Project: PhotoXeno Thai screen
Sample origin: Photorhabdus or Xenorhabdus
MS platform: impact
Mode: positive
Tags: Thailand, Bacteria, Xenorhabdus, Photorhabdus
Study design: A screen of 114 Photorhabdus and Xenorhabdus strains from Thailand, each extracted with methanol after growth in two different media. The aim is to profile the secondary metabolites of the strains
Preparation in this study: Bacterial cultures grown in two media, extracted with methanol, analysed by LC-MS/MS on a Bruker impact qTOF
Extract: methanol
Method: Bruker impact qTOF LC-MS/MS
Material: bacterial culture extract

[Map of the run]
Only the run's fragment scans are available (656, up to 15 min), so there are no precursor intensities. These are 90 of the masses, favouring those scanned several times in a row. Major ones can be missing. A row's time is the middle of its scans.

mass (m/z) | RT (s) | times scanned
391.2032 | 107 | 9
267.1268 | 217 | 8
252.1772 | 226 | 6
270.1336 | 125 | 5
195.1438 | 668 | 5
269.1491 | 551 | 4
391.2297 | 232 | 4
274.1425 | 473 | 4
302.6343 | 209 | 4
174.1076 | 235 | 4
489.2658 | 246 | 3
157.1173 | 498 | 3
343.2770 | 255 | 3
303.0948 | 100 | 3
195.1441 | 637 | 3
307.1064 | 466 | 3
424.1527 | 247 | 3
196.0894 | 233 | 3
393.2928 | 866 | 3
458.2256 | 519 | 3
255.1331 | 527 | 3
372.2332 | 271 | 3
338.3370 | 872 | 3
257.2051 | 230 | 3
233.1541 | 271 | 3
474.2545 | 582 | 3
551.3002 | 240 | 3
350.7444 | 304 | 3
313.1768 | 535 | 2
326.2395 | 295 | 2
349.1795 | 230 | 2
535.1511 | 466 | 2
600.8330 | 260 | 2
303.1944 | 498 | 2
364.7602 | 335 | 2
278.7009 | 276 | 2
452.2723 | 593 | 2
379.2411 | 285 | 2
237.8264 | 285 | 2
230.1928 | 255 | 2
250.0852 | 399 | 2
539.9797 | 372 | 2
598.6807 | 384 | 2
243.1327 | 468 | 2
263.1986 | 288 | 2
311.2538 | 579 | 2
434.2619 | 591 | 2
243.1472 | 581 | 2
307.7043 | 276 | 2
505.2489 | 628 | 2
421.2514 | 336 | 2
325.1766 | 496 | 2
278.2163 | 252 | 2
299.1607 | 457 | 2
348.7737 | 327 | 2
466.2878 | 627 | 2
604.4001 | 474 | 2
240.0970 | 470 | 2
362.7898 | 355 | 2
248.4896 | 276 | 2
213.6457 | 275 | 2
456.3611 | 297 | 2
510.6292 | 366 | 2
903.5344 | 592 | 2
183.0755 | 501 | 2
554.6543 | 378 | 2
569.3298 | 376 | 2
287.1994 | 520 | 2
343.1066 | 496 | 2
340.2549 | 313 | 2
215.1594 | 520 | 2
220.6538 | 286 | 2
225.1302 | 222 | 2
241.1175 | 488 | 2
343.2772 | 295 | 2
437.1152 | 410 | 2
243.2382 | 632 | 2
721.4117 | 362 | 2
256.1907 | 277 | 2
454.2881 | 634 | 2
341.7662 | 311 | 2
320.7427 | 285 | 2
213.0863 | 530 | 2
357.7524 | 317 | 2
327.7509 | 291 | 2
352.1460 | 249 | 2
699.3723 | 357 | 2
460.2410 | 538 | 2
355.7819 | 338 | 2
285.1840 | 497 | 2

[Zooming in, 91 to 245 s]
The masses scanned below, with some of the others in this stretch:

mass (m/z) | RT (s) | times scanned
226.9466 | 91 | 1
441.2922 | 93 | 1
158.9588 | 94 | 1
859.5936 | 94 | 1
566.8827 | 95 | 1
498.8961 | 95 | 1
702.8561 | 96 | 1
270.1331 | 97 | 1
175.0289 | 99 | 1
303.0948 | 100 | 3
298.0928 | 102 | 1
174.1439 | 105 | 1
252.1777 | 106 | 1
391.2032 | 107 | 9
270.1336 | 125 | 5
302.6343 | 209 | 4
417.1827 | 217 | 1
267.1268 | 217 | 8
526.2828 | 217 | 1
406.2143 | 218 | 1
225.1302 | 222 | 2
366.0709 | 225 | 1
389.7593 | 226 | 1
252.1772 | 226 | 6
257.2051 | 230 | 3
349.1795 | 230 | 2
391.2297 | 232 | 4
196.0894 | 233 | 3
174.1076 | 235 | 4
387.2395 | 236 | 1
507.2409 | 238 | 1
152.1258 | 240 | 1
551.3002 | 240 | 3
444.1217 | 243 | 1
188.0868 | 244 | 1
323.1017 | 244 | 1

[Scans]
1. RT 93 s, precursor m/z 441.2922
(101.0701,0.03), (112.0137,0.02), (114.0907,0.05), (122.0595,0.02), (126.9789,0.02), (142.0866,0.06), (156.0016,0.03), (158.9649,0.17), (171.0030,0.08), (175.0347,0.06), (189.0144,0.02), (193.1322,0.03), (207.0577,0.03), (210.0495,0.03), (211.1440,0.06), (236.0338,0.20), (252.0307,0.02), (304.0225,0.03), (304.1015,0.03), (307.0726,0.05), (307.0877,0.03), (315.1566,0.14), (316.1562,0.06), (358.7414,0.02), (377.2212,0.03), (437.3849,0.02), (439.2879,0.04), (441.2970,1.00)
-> Tentative composition C26H42NaO4+. The call may need more than this one scan.

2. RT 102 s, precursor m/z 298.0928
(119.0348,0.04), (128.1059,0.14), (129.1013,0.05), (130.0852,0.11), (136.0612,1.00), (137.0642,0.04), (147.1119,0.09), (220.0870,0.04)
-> Likely formula C11H15N5O3S ([M+H]+, ion C11H16N5O3S+).
Possible structures for C11H15N5O3S [M+H]+ (probability):
5'-methylthioadenosine, CSCC1OC(n2cnc3c(N)ncnc32)C(O)C1O (0.26)
CSC1C(O)C(CO)OC1n1cnc2c(N)ncnc21 (0.04)
other (0.70)
Peak assignments:
136.0612: C5H6N5+
130.0852: C6H12NO2+
129.1013: C6H13N2O+
128.1059: C7H14NO+

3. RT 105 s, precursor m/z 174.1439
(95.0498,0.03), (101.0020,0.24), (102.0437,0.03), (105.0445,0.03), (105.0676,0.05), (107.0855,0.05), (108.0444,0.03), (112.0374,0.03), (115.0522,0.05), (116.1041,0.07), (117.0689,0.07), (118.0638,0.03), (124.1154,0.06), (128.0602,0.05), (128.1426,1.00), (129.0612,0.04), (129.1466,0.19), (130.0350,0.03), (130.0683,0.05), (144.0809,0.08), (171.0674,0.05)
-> No annotation.

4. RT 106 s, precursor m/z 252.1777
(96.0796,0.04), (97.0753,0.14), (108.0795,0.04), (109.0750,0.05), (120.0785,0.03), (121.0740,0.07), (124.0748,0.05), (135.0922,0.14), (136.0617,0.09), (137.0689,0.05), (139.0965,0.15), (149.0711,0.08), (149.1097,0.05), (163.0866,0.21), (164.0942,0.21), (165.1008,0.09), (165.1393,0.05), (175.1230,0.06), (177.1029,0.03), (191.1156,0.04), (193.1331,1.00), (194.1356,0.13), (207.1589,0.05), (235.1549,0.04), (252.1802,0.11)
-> No annotation.

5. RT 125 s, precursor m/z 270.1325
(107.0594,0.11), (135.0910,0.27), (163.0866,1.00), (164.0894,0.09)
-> [M+H]+ of C14H15N5O; a weak lead is Endralazine, NNc1cc2c(nn1)CCN(C(=O)c1ccccc1)C2 or something close to it. This scan alone may not settle the call.
Peak assignments:
163.0866: C9H11N2O+
135.0910: C8H11N2+
107.0594: C6H7N2+

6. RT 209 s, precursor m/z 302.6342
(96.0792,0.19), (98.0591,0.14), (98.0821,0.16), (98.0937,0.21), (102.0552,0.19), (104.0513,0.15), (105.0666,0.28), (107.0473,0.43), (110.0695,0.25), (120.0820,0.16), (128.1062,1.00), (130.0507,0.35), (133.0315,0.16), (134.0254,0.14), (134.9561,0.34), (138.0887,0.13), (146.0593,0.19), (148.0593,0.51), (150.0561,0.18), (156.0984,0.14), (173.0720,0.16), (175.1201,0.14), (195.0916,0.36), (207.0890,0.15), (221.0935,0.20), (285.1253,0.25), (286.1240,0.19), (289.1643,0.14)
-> Small ions: 102.0552 C4H8NO2+.

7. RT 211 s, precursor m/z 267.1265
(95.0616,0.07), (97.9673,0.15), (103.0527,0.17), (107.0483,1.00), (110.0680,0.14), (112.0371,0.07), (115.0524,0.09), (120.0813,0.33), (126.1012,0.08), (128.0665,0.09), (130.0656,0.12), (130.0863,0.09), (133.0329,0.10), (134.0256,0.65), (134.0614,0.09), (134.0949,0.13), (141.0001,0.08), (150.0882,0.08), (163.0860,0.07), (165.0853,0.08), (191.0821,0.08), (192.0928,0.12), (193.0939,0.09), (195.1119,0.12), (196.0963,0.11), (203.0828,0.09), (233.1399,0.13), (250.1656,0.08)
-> Losses from the precursor: H2S to 233.1399. Small ions: 95.0616 C5H7N2+.

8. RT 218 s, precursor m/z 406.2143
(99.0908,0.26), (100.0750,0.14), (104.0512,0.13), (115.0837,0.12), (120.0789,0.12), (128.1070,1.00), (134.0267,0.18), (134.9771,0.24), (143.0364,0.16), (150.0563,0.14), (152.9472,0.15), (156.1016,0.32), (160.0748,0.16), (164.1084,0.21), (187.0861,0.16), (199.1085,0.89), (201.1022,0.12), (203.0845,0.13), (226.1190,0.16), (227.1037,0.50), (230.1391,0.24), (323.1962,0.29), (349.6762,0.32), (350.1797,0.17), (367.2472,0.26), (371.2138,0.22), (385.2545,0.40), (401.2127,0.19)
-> Small ions: 99.0908 C5H11N2+.

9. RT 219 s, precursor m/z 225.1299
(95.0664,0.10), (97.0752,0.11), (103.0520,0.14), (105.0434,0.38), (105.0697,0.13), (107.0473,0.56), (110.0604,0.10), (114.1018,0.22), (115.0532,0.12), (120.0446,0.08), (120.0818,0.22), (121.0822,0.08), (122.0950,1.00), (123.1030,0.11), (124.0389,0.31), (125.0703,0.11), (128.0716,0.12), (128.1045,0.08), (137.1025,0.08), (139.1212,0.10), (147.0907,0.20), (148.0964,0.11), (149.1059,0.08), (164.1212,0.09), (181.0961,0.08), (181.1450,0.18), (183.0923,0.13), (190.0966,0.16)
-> No confident match or formula.

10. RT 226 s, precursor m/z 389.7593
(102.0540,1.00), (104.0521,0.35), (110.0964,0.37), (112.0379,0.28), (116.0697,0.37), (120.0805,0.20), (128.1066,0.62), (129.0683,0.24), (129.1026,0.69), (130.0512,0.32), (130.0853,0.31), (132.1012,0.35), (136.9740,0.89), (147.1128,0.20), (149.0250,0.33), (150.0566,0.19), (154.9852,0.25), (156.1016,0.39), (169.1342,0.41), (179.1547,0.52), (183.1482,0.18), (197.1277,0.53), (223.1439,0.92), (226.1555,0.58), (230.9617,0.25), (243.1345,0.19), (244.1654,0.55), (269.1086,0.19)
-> Small ions: 116.0697 C5H10NO2+, 110.0964 C7H12N+, 102.0540 C4H8NO2+.

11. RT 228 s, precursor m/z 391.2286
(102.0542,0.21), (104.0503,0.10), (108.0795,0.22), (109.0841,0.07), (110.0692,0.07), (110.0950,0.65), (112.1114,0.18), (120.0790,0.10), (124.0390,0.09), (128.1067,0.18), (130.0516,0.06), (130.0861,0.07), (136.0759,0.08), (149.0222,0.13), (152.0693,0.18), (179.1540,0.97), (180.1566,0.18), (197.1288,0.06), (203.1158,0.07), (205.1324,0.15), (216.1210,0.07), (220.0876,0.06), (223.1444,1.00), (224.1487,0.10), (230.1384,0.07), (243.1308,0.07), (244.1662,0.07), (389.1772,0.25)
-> Small ions: 112.1114 C7H14N+, 102.0542 C4H8NO2+.

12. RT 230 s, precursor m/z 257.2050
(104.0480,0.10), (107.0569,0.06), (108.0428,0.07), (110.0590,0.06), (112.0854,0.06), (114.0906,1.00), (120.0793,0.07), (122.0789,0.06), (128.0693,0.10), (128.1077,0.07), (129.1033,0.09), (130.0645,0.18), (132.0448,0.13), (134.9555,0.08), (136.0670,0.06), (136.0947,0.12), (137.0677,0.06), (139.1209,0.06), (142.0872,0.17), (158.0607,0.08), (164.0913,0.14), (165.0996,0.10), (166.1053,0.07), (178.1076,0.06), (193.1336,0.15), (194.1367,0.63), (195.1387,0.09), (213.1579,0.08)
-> No annotation.

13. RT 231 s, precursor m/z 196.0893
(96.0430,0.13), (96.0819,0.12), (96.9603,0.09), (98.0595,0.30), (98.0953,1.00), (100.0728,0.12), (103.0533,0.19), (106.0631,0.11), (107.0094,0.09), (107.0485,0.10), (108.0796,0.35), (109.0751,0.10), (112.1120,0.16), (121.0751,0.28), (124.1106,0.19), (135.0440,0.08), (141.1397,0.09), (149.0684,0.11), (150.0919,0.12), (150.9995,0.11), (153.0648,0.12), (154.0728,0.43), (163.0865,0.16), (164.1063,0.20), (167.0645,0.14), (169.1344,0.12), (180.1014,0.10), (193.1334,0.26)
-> Small ions: 96.0819 C6H10N+.

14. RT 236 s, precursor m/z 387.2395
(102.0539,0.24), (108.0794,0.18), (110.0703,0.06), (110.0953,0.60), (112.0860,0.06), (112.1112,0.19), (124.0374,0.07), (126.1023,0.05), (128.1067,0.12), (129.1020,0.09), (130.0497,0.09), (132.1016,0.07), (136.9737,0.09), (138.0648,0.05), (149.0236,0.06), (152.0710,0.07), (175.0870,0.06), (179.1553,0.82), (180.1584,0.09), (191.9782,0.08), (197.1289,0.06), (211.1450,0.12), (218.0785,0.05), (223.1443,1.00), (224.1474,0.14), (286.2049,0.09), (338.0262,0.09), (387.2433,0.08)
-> Small ions: 112.1112 C7H14N+, 102.0539 C4H8NO2+.

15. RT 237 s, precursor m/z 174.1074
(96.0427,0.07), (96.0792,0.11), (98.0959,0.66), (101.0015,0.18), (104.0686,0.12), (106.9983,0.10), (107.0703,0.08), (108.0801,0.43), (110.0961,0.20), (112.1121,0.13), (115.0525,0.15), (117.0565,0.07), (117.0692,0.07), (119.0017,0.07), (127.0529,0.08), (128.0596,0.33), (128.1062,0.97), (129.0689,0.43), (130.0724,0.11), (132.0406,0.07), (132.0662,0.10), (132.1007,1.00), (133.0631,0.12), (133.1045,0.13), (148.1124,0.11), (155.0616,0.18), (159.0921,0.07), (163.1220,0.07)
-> Small ions: 112.1121 C7H14N+, 104.0686 C4H10NO2+, 98.0959 C6H12N+.

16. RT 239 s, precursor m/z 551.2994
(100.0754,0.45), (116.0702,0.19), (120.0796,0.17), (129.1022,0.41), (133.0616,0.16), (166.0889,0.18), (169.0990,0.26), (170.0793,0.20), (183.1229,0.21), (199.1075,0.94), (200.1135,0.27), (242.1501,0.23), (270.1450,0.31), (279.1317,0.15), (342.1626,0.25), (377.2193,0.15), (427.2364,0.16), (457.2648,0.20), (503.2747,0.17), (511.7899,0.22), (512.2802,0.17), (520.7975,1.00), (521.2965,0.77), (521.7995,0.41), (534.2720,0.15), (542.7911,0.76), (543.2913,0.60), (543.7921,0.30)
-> Losses from the precursor: NH3 to 534.2720. Small ions: 116.0702 C5H10NO2+.

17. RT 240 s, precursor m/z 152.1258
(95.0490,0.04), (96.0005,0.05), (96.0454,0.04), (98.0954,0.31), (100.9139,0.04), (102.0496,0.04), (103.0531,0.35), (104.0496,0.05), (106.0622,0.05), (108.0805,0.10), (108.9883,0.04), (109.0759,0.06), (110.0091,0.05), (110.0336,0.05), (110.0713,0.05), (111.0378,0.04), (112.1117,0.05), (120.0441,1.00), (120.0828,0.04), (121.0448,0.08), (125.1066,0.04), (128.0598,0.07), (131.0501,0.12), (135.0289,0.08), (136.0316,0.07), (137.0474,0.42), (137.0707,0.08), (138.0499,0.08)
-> Losses from the precursor: 3 H2O to 98.0954.

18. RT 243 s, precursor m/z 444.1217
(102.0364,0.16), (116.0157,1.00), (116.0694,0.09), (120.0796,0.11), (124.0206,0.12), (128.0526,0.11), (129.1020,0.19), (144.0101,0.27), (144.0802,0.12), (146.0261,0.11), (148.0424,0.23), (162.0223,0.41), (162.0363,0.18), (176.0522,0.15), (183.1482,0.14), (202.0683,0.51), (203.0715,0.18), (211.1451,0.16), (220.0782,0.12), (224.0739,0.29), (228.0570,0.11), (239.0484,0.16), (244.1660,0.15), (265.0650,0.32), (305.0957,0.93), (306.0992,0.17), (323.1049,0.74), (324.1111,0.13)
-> Tentative composition C18H26N3O6S2+.
Peak assignments:
228.0570: C12H10N3S+
183.1482: C10H19N2O+
162.0363: C9H8NS+
162.0223: C5H8NO3S+
148.0424: C5H10NO2S+
146.0261: C5H8NO2S+
144.0802: C10H10N+
144.0101: C5H6NO2S+
129.1020: C6H13N2O+
128.0526: C6H10NS+
124.0206: C6H6NS+
120.0796: C8H10N+
116.0694: C5H10NO2+
116.0157: C4H6NOS+
102.0364: C4H8NS+

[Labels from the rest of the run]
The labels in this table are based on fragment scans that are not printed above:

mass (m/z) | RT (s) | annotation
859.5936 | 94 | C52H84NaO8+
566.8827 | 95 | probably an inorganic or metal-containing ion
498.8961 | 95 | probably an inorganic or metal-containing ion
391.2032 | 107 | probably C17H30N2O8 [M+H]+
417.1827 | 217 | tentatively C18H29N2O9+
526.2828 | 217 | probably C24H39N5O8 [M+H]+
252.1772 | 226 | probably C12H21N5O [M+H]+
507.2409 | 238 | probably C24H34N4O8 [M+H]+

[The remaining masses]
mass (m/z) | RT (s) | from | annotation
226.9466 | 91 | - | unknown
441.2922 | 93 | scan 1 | tentatively C26H42NaO4+
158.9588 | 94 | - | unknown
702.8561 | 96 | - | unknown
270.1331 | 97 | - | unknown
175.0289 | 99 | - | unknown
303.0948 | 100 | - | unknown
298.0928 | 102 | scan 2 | probably C11H15N5O3S [M+H]+
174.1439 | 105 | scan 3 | unknown
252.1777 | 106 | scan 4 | unknown
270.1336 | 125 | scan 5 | tentatively Endralazine or an isomer, C14H15N5O [M+H]+
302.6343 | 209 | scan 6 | unknown
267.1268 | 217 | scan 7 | unknown
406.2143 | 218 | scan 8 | unknown
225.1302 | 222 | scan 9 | unknown
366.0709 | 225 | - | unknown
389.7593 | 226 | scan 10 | unknown
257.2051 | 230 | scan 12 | unknown
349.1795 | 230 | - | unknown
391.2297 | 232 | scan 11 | unknown
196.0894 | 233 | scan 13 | unknown
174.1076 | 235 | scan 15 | unknown
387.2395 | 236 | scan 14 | unknown
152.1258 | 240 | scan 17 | unknown
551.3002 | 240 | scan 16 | unknown
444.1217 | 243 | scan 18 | tentatively C18H26N3O6S2+
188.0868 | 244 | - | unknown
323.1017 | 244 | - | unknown